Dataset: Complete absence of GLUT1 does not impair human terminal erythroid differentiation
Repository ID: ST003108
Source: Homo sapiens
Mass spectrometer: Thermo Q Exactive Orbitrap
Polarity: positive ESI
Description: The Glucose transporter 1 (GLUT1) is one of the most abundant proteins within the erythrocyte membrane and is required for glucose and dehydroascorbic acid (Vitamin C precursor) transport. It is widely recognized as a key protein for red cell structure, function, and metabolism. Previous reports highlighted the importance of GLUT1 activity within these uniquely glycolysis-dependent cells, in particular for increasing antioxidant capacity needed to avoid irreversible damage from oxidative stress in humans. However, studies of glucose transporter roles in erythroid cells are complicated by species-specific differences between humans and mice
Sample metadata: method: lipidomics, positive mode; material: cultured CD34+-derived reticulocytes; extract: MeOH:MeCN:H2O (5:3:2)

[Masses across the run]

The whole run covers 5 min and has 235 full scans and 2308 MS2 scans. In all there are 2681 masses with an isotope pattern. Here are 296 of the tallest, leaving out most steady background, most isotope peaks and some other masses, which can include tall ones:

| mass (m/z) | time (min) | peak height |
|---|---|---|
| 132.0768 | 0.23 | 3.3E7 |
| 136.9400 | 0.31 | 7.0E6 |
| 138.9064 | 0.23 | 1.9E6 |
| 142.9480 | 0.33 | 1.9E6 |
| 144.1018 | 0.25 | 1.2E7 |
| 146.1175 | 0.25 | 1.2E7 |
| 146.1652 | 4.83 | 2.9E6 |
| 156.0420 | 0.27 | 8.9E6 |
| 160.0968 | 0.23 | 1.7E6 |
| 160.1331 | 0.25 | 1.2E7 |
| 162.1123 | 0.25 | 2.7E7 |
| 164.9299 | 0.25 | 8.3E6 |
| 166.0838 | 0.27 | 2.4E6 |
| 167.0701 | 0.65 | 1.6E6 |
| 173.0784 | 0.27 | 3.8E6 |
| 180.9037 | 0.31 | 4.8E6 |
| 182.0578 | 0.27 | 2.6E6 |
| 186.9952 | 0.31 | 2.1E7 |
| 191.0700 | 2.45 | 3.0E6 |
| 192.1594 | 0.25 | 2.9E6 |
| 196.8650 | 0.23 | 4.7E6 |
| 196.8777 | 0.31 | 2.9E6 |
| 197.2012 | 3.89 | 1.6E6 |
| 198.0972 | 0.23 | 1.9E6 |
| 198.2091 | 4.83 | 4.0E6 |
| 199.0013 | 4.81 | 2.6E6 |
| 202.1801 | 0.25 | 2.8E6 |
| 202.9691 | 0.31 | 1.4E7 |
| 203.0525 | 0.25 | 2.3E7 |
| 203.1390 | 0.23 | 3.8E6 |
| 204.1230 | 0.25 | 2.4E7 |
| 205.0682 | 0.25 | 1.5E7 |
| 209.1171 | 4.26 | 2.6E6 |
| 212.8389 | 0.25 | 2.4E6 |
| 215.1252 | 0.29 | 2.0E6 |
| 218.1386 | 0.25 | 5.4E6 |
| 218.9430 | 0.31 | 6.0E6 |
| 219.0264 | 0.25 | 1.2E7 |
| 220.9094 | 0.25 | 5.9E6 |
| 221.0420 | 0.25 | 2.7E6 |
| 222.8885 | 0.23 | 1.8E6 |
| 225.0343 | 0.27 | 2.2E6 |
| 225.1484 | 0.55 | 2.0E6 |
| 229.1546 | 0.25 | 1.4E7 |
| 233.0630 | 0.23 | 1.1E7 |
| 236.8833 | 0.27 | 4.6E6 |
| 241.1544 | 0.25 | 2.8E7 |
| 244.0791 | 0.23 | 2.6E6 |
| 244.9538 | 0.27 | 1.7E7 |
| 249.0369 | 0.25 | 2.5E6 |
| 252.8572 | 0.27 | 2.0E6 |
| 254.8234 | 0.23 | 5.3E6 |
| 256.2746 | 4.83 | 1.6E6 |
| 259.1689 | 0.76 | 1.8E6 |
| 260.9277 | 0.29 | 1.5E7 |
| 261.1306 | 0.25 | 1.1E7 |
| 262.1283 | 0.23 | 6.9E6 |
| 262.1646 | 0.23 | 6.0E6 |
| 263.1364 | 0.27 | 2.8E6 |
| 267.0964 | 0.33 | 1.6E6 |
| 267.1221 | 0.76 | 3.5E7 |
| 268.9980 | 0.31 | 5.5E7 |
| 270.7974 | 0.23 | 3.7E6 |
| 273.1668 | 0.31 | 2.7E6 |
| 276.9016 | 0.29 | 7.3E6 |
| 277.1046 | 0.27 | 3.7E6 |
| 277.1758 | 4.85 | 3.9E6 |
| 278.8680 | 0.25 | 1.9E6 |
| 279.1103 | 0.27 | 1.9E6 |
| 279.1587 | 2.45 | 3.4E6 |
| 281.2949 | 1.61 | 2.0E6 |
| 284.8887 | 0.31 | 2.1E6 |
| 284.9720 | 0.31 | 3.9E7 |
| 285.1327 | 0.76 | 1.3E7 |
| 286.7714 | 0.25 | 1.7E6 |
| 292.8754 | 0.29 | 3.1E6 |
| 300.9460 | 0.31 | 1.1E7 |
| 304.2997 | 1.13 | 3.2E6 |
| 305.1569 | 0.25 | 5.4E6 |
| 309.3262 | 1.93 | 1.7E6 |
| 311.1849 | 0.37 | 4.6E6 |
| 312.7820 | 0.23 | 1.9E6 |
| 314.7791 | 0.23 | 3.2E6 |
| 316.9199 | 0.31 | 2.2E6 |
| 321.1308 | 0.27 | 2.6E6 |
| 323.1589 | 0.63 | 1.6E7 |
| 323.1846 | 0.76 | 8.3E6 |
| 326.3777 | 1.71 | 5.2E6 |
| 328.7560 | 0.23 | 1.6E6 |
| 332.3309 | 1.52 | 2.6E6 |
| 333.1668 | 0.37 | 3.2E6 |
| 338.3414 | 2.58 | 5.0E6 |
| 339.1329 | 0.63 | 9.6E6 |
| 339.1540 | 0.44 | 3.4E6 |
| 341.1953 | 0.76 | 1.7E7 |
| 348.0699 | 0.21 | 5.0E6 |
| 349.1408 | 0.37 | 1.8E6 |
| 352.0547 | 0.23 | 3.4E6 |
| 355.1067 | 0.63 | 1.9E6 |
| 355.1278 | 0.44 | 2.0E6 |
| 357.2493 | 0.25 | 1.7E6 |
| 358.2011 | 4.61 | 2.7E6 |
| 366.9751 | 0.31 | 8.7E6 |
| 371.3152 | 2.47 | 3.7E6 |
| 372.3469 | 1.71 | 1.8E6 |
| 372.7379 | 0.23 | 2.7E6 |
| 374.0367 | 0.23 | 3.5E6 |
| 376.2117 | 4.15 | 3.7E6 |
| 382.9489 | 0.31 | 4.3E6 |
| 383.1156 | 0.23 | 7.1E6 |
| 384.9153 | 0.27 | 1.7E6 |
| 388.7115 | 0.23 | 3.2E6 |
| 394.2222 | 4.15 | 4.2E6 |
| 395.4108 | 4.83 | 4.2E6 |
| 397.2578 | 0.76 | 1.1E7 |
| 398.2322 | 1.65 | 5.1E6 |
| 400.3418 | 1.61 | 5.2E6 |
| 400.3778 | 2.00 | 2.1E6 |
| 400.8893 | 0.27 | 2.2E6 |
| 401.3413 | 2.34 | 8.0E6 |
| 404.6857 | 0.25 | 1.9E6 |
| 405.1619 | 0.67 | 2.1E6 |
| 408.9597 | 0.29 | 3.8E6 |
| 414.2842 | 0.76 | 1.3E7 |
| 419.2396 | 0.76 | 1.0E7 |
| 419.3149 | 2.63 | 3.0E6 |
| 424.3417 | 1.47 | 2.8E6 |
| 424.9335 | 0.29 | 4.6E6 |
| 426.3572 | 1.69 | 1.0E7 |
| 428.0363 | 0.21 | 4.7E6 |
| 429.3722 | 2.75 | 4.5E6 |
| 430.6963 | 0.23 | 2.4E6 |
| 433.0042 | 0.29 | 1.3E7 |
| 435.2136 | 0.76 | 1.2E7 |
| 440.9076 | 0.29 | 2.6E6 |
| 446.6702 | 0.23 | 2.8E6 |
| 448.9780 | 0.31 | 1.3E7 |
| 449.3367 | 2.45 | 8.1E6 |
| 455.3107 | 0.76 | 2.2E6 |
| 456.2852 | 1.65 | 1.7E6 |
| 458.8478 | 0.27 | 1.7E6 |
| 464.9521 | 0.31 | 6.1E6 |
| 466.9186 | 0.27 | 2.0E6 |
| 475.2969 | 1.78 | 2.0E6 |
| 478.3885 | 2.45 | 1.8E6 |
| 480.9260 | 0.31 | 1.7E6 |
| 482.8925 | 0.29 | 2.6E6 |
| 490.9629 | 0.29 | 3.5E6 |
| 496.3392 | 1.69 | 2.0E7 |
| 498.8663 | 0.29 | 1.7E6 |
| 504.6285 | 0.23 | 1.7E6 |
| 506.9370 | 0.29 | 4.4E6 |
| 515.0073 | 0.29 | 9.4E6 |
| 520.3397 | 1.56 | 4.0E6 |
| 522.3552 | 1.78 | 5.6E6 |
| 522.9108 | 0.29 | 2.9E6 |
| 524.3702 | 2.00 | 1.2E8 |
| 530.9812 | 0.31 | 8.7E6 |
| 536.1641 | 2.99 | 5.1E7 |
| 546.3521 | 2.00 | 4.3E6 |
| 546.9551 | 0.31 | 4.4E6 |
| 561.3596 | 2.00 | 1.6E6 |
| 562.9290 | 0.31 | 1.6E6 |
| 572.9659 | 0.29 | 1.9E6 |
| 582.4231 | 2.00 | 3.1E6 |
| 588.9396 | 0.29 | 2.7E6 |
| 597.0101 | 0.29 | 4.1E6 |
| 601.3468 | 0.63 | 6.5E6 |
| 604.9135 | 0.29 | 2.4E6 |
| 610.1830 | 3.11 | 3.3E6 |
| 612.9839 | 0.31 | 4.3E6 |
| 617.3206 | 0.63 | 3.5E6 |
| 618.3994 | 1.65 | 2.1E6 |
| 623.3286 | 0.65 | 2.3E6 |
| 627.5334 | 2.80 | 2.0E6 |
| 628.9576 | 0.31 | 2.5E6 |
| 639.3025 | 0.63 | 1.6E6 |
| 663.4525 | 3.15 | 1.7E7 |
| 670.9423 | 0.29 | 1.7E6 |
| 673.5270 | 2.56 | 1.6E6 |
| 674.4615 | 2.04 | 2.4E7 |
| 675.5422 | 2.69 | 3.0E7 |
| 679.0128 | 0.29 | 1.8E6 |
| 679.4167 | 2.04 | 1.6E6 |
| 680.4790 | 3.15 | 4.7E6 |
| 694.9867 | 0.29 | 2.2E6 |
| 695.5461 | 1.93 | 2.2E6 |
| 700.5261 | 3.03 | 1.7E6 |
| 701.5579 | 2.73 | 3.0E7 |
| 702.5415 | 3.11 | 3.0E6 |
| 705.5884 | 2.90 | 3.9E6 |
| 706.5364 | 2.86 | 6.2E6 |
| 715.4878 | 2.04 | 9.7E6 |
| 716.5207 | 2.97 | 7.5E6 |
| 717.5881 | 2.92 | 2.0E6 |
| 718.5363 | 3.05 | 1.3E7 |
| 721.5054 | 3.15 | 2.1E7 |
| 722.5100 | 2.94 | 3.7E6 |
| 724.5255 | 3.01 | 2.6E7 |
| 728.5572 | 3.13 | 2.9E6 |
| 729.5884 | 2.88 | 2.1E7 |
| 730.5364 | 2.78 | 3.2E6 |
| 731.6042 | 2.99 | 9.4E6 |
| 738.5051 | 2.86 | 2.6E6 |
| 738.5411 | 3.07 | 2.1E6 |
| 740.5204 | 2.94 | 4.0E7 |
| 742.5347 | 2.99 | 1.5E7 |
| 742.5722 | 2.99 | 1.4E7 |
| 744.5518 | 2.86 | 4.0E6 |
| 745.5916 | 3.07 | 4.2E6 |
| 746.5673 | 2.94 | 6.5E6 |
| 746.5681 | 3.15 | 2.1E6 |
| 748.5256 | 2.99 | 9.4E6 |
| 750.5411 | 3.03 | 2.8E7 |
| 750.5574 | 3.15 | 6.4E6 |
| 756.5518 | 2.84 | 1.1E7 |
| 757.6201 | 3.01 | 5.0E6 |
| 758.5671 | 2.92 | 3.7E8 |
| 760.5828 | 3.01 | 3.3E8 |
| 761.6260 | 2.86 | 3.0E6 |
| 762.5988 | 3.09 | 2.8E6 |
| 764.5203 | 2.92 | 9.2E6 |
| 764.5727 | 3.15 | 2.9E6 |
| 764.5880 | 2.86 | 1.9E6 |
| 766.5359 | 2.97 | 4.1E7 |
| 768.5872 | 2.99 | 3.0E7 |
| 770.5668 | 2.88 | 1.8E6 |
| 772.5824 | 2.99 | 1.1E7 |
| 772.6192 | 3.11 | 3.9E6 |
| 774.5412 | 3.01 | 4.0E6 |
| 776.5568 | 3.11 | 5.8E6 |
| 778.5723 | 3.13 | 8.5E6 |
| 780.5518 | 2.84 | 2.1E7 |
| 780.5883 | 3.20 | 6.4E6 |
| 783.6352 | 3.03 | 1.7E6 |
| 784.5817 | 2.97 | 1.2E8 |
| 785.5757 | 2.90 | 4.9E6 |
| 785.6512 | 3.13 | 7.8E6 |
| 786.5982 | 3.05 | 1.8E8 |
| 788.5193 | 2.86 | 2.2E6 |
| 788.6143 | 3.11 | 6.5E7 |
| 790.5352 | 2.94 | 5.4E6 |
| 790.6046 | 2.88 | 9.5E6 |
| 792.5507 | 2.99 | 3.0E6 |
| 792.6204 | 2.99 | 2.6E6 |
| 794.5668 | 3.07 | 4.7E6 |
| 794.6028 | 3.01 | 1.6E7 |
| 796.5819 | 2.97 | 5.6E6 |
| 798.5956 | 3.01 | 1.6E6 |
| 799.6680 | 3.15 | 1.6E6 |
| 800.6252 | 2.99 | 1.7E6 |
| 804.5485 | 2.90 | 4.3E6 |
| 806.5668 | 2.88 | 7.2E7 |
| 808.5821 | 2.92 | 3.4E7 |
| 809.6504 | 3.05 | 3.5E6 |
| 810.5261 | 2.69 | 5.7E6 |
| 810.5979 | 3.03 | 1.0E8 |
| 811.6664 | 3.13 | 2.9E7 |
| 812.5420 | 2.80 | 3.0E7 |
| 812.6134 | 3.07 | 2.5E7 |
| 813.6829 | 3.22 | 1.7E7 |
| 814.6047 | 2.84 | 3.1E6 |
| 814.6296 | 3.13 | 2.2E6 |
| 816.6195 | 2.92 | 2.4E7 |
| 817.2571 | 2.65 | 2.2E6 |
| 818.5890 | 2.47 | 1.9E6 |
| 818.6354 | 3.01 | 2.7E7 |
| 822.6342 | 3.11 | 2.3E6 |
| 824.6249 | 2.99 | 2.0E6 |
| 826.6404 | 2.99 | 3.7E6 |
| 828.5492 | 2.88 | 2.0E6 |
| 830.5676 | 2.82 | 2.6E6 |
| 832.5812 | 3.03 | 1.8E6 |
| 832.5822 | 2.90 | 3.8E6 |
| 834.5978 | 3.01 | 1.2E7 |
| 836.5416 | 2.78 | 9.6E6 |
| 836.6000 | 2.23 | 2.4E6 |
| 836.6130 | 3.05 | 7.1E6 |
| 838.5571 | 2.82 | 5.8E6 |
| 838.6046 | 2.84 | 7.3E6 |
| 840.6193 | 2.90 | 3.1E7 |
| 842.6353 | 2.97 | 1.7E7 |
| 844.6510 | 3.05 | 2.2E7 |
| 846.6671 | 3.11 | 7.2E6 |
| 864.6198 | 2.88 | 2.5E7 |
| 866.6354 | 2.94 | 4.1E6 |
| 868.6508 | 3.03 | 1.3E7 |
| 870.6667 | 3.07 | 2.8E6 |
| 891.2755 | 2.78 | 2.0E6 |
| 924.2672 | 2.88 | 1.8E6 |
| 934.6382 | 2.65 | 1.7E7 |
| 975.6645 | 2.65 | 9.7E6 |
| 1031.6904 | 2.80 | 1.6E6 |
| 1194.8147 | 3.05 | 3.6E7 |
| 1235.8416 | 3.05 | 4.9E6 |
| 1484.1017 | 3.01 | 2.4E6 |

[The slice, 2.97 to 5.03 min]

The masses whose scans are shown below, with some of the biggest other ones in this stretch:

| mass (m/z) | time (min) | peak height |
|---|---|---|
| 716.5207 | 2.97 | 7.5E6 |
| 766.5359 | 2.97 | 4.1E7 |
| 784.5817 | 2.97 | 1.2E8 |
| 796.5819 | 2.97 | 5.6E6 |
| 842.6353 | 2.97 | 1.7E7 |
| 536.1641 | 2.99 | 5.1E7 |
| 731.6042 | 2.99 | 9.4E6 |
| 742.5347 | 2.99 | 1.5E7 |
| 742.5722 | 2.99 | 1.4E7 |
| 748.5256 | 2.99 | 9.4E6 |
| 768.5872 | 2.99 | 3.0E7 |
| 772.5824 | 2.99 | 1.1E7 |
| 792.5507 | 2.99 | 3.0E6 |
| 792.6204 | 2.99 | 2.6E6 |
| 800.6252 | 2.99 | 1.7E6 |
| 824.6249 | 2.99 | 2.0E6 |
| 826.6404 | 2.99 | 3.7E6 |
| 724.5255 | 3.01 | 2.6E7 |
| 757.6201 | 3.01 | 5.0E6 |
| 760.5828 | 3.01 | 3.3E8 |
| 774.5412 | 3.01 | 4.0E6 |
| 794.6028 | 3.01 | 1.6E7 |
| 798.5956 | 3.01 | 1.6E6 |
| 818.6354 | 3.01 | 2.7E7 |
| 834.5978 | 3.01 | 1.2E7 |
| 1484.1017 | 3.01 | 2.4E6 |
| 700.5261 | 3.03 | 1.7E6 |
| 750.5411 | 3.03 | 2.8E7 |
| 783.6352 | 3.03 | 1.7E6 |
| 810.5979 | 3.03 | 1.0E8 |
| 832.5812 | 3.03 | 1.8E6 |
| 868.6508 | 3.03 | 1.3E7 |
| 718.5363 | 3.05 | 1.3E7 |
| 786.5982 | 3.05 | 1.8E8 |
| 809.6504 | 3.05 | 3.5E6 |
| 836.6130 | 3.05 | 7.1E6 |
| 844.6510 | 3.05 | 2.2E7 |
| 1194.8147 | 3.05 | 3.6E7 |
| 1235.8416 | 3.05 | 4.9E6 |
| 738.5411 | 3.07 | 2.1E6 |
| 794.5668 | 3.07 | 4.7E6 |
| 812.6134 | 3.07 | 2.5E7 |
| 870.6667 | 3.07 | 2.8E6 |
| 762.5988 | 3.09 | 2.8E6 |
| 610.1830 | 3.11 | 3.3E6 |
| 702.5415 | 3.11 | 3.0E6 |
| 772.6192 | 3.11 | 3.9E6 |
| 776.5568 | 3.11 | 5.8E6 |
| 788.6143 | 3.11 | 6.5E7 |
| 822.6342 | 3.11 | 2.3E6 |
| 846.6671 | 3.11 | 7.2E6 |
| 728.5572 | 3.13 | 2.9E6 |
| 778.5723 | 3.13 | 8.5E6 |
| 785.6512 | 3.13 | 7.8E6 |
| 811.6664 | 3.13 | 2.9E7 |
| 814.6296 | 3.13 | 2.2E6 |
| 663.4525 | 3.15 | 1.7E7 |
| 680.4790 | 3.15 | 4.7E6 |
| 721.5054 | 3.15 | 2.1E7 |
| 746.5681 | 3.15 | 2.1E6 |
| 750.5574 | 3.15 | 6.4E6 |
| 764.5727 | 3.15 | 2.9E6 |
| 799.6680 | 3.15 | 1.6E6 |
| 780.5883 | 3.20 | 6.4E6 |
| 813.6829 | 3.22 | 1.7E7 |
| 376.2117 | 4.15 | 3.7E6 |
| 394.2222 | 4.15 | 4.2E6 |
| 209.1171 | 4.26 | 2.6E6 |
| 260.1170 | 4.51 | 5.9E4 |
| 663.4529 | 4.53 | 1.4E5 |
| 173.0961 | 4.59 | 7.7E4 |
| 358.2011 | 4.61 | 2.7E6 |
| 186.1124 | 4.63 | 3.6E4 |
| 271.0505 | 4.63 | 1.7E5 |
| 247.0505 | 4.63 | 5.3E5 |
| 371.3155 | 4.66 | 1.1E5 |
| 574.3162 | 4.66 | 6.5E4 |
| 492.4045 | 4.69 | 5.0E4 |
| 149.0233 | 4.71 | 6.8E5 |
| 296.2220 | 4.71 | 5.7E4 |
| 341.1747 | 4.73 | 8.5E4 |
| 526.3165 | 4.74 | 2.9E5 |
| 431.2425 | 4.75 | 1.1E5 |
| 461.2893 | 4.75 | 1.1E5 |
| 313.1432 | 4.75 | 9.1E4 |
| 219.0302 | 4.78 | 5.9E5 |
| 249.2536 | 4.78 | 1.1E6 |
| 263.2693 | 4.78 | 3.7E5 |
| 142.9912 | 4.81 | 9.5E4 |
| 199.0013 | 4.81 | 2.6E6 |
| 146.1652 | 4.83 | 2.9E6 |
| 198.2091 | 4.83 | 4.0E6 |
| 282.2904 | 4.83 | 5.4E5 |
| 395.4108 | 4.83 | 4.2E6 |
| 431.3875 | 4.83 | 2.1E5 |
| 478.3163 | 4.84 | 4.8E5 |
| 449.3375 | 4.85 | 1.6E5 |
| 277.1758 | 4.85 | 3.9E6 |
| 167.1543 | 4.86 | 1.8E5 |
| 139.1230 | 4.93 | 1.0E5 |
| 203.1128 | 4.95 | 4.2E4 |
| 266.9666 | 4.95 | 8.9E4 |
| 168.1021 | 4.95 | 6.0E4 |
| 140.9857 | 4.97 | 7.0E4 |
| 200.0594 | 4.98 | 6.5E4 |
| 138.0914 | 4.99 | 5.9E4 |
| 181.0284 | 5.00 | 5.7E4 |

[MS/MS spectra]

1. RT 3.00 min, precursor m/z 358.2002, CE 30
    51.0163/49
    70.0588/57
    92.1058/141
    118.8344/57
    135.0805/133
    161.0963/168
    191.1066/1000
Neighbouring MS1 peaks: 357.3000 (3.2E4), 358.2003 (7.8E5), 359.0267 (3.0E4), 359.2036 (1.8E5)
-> [M+NH4]+ of C21H24O4, probably Bisphenol A diglycidyl ether, CC(C)(c1ccc(OCC2CO2)cc1)c1ccc(OCC2CO2)cc1.
Assigned peaks: m/z 135.0805 C9H11O+ | m/z 161.0963 C11H13O+ loss of C10H15NO3 | m/z 191.1066 C12H15O2+ loss of C9H13NO2
Chance of each structure for C21H24O4 [M+NH4]+: Bisphenol A diglycidyl ether, CC(C)(c1ccc(OCC2CO2)cc1)c1ccc(OCC2CO2)cc1 (0.88) | none of these (0.12)

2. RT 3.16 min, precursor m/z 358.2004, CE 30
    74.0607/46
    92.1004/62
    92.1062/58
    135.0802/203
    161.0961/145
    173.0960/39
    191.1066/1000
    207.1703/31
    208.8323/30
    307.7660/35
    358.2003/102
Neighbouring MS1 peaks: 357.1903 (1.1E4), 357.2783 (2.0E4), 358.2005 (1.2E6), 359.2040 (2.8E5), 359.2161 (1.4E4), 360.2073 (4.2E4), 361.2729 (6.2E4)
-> [M+NH4]+ of C21H24O4, probably Bisphenol A diglycidyl ether, CC(C)(c1ccc(OCC2CO2)cc1)c1ccc(OCC2CO2)cc1.
Assigned peaks: m/z 135.0802 C9H11O+ | m/z 161.0961 C11H13O+ loss of C10H15NO3 | m/z 191.1066 C12H15O2+ loss of C9H13NO2 | m/z 358.2003 precursor
Chance of each structure for C21H24O4 [M+NH4]+: Bisphenol A diglycidyl ether, CC(C)(c1ccc(OCC2CO2)cc1)c1ccc(OCC2CO2)cc1 (0.88) | none of these (0.12)

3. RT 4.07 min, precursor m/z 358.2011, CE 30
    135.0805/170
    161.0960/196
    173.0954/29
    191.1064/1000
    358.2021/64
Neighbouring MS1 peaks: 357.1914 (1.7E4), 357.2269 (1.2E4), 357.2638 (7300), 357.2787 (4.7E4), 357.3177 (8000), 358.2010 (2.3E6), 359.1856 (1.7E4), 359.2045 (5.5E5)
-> [M+NH4]+ of C21H24O4, probably Bisphenol A diglycidyl ether, CC(C)(c1ccc(OCC2CO2)cc1)c1ccc(OCC2CO2)cc1.
Assigned peaks: m/z 135.0805 C9H11O+ | m/z 161.0960 C11H13O+ loss of C10H15NO3 | m/z 191.1064 C12H15O2+ loss of C9H13NO2 | m/z 358.2021 precursor
Chance of each structure for C21H24O4 [M+NH4]+: Bisphenol A diglycidyl ether, CC(C)(c1ccc(OCC2CO2)cc1)c1ccc(OCC2CO2)cc1 (0.90) | none of these (0.10)

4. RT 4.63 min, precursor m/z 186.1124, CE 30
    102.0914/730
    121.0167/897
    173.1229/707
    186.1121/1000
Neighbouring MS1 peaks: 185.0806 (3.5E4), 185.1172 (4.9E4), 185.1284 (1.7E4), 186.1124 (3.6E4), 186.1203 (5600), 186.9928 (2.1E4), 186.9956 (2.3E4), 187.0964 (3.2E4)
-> Ion formula probably C9H16NO3+. The spectrum may be mixed.

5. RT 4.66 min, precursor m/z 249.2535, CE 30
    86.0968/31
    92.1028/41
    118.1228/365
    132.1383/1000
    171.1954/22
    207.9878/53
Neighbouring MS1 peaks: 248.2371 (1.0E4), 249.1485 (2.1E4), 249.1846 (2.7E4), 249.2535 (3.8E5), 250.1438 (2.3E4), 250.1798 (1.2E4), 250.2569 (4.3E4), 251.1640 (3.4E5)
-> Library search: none. No formula scored well.

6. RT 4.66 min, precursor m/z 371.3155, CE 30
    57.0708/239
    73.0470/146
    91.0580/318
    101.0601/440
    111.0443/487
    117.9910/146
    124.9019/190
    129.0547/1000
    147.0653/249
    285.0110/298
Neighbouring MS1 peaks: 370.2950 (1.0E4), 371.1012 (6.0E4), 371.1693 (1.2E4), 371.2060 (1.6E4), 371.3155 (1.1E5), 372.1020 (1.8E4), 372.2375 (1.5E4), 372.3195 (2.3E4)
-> [M+H]+ of C22H42O4, probably Di(2-ethylhexyl) adipate, CCCCC(CC)COC(=O)CCCCC(=O)OCC(CC)CCCC. The spectrum may be mixed.
Assigned peaks: m/z 57.0708 C4H9+ | m/z 101.0601 C5H9O2+ | m/z 111.0443 C6H7O2+ | m/z 129.0547 C6H9O3+ | m/z 147.0653 C6H11O4+
Chance of each structure for C22H42O4 [M+H]+: Di(2-ethylhexyl) adipate, CCCCC(CC)COC(=O)CCCCC(=O)OCC(CC)CCCC (0.72) | Dioctyl adipate, CCCCCCCCOC(=O)CCCCC(=O)OCCCCCCCC (0.07) | none of these (0.21)

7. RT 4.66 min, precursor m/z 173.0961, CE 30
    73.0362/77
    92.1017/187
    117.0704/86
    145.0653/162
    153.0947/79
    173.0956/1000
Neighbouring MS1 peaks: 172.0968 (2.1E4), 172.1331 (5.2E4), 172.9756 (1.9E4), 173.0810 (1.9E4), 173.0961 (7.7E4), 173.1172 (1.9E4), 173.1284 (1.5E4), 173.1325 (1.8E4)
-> Ion formula probably C12H13O+. May be an in-source fragment. The spectrum may be mixed.

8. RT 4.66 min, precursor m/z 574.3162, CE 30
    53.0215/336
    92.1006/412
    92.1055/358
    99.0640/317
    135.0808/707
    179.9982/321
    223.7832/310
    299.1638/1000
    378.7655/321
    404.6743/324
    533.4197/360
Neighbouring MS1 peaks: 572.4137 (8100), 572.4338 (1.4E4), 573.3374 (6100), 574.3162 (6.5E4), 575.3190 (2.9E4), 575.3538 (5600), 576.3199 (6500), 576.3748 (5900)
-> Ion formula probably C35H44NO6+. A better scan would help confirm this. Much of the strong signal is not assigned to this ion.

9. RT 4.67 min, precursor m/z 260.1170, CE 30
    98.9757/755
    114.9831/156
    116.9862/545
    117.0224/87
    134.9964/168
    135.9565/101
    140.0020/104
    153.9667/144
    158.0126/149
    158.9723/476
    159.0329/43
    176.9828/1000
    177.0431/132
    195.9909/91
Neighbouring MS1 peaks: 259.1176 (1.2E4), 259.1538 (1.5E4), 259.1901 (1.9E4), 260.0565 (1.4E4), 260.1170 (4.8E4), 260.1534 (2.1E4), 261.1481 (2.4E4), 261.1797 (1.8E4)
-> Reads as calcium adduct ion (CaC10H22NO4+). The spectrum may be mixed.

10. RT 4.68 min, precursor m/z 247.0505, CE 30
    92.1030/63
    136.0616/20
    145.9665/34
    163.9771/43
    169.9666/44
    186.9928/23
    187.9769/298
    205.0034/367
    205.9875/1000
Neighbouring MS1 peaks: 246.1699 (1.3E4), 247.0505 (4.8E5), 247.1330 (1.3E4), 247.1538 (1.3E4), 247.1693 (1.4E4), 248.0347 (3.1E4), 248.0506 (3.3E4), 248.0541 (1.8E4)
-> Reads as inorganic or metal-containing ion.

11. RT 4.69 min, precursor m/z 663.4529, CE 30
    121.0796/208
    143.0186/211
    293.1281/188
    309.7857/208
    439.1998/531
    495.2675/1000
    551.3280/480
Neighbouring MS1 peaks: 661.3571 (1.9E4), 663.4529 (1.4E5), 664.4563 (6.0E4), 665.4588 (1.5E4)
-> Likely Tris(2,4-di-tert-butylphenyl)phosphate, CC(C)(C)c1ccc(OP(=O)(Oc2ccc(C(C)(C)C)cc2C(C)(C)C)Oc2ccc(C(C)(C)C)cc2C(C)(C)C)c(C(C)(C)C)c1 or a close isomer (C42H63O4P, [M+H]+). A better scan would help confirm this.
Assigned peaks: m/z 495.2675 C30H40O4P+ loss of C12H24 | m/z 551.3280 C34H48O4P+ loss of C8H16
Chance of each structure for C42H63O4P [M+H]+: Tris(2,4-di-tert-butylphenyl)phosphate, CC(C)(C)c1ccc(OP(=O)(Oc2ccc(C(C)(C)C)cc2C(C)(C)C)Oc2ccc(C(C)(C)C)cc2C(C)(C)C)c(C(C)(C)C)c1 (0.46) | none of these (0.54)

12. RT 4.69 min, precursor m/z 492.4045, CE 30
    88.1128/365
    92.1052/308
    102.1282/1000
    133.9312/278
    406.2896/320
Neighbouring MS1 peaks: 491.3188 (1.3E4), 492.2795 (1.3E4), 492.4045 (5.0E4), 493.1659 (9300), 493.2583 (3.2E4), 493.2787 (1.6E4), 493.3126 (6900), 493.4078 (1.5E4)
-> Ion formula probably C30H54NO4+.
Assigned peaks: m/z 88.1128 C5H14N+ | m/z 102.1282 C6H16N+

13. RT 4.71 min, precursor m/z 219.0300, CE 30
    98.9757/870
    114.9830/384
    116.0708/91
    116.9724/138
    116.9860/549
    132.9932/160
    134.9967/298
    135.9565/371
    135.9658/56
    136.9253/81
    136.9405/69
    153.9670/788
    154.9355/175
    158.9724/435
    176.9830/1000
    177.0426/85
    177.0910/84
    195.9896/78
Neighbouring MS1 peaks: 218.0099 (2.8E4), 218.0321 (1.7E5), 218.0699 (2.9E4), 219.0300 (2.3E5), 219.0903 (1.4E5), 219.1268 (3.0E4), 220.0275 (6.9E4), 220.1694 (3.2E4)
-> Reads as inorganic or metal-containing ion. The spectrum may be mixed.

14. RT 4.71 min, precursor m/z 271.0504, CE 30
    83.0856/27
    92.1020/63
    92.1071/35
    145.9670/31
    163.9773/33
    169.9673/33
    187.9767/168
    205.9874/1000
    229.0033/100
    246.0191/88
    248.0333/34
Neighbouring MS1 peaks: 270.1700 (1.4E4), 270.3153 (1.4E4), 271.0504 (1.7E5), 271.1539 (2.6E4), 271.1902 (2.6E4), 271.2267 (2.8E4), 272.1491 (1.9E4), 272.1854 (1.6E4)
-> Reads as inorganic or metal-containing ion.

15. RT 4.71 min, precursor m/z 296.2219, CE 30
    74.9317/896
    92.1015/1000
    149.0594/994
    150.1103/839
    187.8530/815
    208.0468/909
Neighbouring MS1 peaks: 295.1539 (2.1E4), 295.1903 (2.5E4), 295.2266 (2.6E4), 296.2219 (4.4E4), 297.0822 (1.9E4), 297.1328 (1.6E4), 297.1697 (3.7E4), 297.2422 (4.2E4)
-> Ion formula probably C17H30NO3+. A better scan would help confirm this. Much of the strong signal is not assigned to this ion.

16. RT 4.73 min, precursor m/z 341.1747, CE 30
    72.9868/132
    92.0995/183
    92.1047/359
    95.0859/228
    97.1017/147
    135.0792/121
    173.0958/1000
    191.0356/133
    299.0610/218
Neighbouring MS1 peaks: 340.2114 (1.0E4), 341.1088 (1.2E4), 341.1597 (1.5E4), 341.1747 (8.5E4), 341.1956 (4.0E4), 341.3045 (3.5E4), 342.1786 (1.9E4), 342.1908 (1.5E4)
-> Ion formula probably C21H25O4+. A better scan would help confirm this. The spectrum may be mixed.
Assigned peaks: m/z 95.0859 C7H11+ | m/z 97.1017 C7H13+ | m/z 173.0958 C12H13O+ loss of C9H12O3

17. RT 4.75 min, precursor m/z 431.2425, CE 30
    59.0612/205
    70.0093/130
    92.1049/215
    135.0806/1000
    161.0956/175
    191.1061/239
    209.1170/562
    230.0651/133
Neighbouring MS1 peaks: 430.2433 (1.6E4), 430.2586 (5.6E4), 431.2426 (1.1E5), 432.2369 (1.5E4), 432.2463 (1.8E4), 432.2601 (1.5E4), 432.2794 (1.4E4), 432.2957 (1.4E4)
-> Ion formula probably C25H35O6+. This ion alone may not settle the call.
Assigned peaks: m/z 135.0806 C9H11O+ | m/z 209.1170 C12H17O3+

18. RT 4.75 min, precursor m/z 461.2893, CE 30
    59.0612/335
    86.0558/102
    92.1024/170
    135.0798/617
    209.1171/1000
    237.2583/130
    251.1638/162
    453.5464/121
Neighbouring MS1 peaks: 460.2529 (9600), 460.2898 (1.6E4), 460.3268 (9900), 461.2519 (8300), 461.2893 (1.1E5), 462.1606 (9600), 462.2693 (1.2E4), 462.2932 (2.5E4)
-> Ion formula probably C27H41O6+. This ion alone may not settle the call.

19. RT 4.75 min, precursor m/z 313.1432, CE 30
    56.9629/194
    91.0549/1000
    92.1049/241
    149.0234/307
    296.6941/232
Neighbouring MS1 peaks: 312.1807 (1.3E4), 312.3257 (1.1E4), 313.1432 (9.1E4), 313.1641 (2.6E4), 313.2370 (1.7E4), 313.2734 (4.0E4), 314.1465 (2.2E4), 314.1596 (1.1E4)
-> Likely Benzyl butyl phthalate, CCCCOC(=O)c1ccccc1C(=O)OCc1ccccc1 or a close isomer (C19H20O4, [M+H]+). The spectrum may be mixed.
Assigned peaks: m/z 91.0549 C7H7+ | m/z 149.0234 C8H5O3+ loss of C11H16O

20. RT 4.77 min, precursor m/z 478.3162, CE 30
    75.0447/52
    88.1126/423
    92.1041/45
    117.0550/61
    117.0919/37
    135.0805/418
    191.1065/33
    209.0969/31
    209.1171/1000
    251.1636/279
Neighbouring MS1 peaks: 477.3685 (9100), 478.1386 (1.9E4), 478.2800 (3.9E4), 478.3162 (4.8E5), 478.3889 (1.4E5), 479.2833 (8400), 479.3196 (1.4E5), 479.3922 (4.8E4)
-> Ion formula probably C27H44NO6+. Likely class: Benzene and substituted derivatives.
Assigned peaks: m/z 75.0447 C3H7O2+ | m/z 117.0550 C5H9O3+ | m/z 135.0805 C9H11O+ | m/z 209.1171 C12H17O3+

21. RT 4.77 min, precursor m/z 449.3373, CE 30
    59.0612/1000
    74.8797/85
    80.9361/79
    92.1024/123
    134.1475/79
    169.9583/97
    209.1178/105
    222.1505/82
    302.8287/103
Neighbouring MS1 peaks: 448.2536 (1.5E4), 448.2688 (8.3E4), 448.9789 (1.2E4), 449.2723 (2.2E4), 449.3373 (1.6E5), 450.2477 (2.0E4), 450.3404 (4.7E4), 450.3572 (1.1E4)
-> Ion formula probably C26H45N2O4+.
Assigned peaks: m/z 59.0612 C2H7N2+ | m/z 209.1178 C12H17O3+ | m/z 222.1505 C13H20NO2+

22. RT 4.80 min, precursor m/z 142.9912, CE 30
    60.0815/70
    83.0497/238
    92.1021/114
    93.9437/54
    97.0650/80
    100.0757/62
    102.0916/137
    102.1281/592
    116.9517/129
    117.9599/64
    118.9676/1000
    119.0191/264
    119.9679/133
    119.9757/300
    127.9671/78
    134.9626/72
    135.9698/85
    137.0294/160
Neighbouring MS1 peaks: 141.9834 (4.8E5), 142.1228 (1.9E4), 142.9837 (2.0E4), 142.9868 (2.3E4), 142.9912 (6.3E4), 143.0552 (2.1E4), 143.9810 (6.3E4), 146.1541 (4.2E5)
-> Reads as copper adduct ion (CuC6H8+). The spectrum may be mixed.

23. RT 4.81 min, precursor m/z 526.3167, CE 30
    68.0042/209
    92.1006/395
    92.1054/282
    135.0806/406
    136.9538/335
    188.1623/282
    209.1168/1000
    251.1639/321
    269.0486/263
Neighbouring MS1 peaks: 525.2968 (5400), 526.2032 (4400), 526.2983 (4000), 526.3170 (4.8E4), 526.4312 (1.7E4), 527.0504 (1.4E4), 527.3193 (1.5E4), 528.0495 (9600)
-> Ion formula probably C31H44NO6+.

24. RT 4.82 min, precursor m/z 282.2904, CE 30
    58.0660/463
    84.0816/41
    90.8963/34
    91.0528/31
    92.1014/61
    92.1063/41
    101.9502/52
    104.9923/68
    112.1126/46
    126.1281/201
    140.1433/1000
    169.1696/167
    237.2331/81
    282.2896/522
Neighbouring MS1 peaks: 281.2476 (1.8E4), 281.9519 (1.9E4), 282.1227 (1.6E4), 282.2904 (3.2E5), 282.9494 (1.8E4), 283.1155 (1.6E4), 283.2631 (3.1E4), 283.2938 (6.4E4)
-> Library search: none. No formula scored well.

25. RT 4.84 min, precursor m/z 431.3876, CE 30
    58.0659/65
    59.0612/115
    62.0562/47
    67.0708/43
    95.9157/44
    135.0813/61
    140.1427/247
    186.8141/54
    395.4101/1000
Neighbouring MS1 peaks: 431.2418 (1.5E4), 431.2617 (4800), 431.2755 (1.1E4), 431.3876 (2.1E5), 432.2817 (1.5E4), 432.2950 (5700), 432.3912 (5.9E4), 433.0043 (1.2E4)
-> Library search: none. No formula scored well.

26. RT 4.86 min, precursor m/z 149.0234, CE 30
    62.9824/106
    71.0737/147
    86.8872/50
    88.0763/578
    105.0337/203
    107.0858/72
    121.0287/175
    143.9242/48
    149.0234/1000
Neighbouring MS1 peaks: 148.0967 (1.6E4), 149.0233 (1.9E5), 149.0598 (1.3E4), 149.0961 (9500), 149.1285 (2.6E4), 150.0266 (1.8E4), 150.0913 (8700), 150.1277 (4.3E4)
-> Composition C8H5O3+; not identified further. A better scan would help confirm this.

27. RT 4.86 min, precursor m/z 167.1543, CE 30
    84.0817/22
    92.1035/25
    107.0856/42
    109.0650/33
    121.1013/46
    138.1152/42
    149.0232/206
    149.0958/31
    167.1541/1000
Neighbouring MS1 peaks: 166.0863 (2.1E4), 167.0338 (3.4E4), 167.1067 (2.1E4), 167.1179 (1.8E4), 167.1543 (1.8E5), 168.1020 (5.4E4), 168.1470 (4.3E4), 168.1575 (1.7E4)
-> Composition C10H19N2+; not identified further. This ion alone may not settle the call.

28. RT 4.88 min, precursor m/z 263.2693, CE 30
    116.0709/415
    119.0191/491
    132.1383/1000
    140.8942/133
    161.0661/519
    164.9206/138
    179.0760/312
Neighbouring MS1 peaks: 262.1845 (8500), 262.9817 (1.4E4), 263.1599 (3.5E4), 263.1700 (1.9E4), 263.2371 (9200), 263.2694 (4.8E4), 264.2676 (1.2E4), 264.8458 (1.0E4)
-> Composition C14H35N2O2+; not identified further. This ion alone may not settle the call. The spectrum may be mixed.

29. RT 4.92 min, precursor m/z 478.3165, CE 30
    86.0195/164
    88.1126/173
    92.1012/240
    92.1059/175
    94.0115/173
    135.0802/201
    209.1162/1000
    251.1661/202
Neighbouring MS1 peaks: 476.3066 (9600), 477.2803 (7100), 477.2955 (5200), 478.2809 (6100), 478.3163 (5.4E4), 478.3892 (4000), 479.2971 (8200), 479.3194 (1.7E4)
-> Composition C27H44NO6+; not identified further. A better scan would help confirm this.

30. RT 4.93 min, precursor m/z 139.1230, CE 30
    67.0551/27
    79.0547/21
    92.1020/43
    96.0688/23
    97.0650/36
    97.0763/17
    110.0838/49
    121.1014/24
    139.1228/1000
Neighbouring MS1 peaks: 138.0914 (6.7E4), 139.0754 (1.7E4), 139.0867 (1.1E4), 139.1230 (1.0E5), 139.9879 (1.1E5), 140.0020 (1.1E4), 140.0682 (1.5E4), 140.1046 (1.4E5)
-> Ion formula probably C8H15N2+.
Assigned peaks: m/z 67.0551 C5H7+ loss of C3H8N2 | m/z 79.0547 C6H7+ loss of C2H8N2 | m/z 97.0763 C5H9N2+ loss of C3H6 | m/z 139.1228 precursor
Chance of each structure for C8H14N2 [M+H]+: 5-butylidene-2-methyl-1,4-dihydroimidazole, CCCC=C1CN=C(C)N1 (0.20) | 2-pent-1-en-3-yl-4,5-dihydro-1H-imidazole, C=CC(CC)C1=NCCN1 (0.07) | none of these (0.73)

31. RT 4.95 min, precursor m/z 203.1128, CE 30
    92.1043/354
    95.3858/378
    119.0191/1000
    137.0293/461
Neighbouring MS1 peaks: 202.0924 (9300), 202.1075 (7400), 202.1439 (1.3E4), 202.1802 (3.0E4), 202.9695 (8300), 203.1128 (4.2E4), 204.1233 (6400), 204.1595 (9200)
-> Reads as magnesium adduct ion (MgC8H19O4+). The spectrum may be mixed.

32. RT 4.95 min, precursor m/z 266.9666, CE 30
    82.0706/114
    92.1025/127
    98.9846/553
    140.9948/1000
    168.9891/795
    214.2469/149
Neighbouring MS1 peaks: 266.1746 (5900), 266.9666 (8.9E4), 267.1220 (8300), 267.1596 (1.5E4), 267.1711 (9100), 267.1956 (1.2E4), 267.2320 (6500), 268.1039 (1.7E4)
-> Ion formula probably C3H9O10P2+. This ion alone may not settle the call.
Assigned peaks: m/z 98.9846 H4O4P+ loss of C3H5O6P | m/z 140.9948 C2H6O5P+ loss of CH3O5P

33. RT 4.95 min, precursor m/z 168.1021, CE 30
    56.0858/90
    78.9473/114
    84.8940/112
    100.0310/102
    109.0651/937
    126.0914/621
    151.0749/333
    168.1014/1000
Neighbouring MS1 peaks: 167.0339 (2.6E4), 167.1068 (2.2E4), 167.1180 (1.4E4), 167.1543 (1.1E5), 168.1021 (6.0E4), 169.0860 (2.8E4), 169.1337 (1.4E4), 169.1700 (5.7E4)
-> Ion C9H14NO2+, likely [M+H]+ of C9H13NO2; structure open.
Assigned peaks: m/z 109.0651 C7H9O+ loss of C2H5NO | m/z 126.0914 C7H12NO+ loss of C2H2O | m/z 151.0749 C9H11O2+ loss of NH3 | m/z 168.1014 precursor
Chance of each structure: Azaspirodecanedione, O=C1CC2(CCCC2)CC(=O)N1 as [M+H]+ (0.33) | p-Tolyl acetate, CC(=O)Oc1ccc(C)cc1 as [M+NH4]+ (0.12) | o-Tolyl acetate, CC(=O)Oc1ccccc1C as [M+NH4]+ (0.04) | none of these (0.51)

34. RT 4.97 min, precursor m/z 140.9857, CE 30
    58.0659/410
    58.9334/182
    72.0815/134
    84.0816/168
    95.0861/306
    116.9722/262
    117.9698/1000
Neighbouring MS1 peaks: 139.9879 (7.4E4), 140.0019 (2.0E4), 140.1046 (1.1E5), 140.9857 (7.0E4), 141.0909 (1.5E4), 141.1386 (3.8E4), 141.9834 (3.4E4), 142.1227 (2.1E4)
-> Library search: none. No formula scored well. The spectrum may be mixed.

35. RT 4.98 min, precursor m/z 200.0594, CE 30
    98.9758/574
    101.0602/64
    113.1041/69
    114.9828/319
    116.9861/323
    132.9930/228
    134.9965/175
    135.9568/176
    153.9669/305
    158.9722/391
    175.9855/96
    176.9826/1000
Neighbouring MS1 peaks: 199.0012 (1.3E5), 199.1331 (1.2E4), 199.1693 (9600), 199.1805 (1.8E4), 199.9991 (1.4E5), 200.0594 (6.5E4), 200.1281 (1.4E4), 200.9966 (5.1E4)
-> Reads as calcium adduct ion (CaC8H13N2Na+). The spectrum may be mixed.

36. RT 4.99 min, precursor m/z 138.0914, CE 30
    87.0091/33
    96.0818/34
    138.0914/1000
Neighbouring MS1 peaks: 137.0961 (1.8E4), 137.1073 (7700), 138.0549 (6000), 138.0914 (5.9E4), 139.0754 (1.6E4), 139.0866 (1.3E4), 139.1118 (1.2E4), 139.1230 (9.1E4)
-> Ion formula probably C8H12NO+. A better scan would help confirm this.
Assigned peaks: m/z 96.0818 C6H10N+ loss of C2H2O | m/z 138.0914 precursor
Chance of each structure for C8H11NO [M+H]+: 2-prop-2-enyl-2,3-dihydro-1H-pyridin-6-one, C=CCC1CC=CC(=O)N1 (0.10) | 4-Dimethylaminophenol, CN(C)c1ccc(O)cc1 (0.03) | none of these (0.87)

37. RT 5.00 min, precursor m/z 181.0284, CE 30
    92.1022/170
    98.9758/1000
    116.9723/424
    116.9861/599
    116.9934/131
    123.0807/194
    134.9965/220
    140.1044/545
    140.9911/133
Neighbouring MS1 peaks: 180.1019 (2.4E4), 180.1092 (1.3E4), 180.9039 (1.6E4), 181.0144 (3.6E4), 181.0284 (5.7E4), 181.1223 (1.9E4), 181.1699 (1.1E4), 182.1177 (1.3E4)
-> Reads as calcium adduct ion (CaC6H9N2O2+). The spectrum may be mixed.

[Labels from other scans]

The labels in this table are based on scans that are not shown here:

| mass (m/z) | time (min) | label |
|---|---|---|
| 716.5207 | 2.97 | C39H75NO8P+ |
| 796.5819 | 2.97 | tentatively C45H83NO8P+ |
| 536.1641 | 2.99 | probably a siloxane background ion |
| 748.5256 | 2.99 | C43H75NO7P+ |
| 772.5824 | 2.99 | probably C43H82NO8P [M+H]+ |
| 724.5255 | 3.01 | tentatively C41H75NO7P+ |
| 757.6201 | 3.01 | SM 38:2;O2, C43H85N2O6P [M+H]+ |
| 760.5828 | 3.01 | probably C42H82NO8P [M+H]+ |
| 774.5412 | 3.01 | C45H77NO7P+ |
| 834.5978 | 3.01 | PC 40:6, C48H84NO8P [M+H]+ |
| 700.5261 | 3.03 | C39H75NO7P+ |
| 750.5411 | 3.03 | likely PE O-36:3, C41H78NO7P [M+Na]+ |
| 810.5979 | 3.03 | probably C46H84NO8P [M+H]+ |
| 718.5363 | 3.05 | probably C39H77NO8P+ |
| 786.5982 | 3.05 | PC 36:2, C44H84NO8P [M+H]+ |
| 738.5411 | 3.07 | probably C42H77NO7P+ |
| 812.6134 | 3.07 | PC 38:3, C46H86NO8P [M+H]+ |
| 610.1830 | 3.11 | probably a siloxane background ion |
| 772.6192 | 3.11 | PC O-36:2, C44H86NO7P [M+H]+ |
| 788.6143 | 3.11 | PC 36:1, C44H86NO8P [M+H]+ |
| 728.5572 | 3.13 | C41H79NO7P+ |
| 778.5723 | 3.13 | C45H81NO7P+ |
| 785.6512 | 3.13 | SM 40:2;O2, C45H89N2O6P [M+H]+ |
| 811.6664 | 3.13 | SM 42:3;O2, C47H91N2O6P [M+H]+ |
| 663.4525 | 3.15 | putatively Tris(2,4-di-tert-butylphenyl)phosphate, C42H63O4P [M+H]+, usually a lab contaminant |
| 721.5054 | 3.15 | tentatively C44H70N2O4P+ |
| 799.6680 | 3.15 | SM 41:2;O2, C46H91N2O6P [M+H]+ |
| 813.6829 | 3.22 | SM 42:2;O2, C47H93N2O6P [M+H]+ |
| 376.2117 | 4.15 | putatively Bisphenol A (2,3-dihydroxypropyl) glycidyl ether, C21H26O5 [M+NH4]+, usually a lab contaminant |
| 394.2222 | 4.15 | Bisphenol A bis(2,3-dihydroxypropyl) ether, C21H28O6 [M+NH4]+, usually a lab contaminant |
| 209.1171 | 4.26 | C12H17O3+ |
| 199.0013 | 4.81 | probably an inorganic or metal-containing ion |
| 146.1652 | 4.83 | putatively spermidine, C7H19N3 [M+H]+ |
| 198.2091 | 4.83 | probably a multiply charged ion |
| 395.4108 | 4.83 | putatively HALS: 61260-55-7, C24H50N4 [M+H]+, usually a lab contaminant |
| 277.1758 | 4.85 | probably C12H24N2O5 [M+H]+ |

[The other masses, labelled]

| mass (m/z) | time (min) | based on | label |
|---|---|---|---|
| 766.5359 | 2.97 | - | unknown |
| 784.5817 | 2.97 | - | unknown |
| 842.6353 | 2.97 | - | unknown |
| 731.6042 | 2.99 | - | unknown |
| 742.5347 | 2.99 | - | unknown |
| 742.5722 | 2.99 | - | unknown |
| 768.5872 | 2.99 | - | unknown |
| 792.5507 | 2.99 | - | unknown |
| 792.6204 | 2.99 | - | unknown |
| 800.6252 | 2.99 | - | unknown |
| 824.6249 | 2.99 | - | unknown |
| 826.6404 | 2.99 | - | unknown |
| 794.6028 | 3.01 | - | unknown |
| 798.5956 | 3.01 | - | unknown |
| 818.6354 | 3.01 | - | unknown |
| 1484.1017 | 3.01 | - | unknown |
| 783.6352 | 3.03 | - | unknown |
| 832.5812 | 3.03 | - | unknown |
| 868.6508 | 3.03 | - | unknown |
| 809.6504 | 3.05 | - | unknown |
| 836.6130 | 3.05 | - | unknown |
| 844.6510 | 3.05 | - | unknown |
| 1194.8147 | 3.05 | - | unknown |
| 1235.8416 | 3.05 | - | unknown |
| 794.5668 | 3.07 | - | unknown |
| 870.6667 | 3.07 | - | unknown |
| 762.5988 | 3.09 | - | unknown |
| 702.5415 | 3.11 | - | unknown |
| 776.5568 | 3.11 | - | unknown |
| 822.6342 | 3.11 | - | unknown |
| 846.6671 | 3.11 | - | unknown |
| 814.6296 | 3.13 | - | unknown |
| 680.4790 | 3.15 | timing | probably [M+NH4]+ of the molecule that gives 663.4525 (putatively Tris(2,4-di-tert-butylphenyl)phosphate), usually a lab contaminant |
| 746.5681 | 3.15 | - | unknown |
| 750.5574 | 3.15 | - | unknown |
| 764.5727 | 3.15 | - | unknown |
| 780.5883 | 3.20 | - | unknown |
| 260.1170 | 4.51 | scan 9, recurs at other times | probably a calcium adduct ion (perhaps background, or a peak's tail) |
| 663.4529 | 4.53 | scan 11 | likely Tris(2,4-di-tert-butylphenyl)phosphate or an isomer, C42H63O4P [M+H]+, usually a lab contaminant |
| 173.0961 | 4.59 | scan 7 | tentatively C12H13O+ (the spectrum may be mixed) |
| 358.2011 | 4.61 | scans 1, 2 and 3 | likely Bisphenol A diglycidyl ether, C21H24O4 [M+NH4]+, usually a lab contaminant |
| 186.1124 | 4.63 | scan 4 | tentatively C9H16NO3+ (the spectrum may be mixed) |
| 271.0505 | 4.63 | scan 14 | probably an inorganic or metal-containing ion |
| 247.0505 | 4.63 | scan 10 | probably an inorganic or metal-containing ion |
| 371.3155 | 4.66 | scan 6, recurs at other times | likely Di(2-ethylhexyl) adipate, C22H42O4 [M+H]+ (the spectrum may be mixed), usually a lab contaminant (perhaps background, or a peak's tail) |
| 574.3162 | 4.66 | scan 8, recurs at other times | tentatively C35H44NO6+ (the spectrum may be mixed) (perhaps background, or a peak's tail) |
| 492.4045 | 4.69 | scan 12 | tentatively C30H54NO4+ |
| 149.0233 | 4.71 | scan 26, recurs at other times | probably C8H5O3+ (perhaps background, or a peak's tail) |
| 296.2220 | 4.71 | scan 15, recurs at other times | tentatively C17H30NO3+ (the spectrum may be mixed) (perhaps background, or a peak's tail) |
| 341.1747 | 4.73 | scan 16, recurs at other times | tentatively C21H25O4+ (the spectrum may be mixed) (perhaps background, or a peak's tail) |
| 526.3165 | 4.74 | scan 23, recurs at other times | tentatively C31H44NO6+ (perhaps background, or a peak's tail) |
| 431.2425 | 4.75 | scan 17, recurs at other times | tentatively C25H35O6+ (perhaps background, or a peak's tail) |
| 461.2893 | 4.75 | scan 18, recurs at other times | tentatively C27H41O6+ (perhaps background, or a peak's tail) |
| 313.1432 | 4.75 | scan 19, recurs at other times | likely Benzyl butyl phthalate or an isomer, C19H20O4 [M+H]+ (the spectrum may be mixed), usually a lab contaminant (perhaps background, or a peak's tail) |
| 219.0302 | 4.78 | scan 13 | probably an inorganic or metal-containing ion |
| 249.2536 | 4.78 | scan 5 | unknown |
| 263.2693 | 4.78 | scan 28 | probably C14H35N2O2+ (the spectrum may be mixed) |
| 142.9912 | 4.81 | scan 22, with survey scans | probably an isotope peak of 140.9957 |
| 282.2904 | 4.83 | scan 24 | unknown |
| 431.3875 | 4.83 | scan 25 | unknown |
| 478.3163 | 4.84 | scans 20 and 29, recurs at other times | tentatively C27H44NO6+ (perhaps background, or a peak's tail) |
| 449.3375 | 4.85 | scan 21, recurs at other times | tentatively C26H45N2O4+ (perhaps background, or a peak's tail) |
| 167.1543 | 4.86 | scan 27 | probably C10H19N2+ |
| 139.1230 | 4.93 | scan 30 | tentatively C8H15N2+ |
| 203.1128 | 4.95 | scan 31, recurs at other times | probably a magnesium adduct ion (perhaps background, or a peak's tail) |
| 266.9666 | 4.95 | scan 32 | tentatively C3H9O10P2+ |
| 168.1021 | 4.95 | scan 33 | probably C9H13NO2 [M+H]+ |
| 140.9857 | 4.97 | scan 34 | unknown |
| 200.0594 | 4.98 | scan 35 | probably a calcium adduct ion |
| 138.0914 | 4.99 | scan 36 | tentatively C8H12NO+ |
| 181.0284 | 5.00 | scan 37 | probably a calcium adduct ion |

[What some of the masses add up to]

- At 3.15 min, 2 masses probably come from one molecule, putatively Tris(2,4-di-tert-butylphenyl)phosphate (C42H63O4P), usually a lab contaminant: 663.4525 [M+H]+ and 680.4790 [M+NH4]+.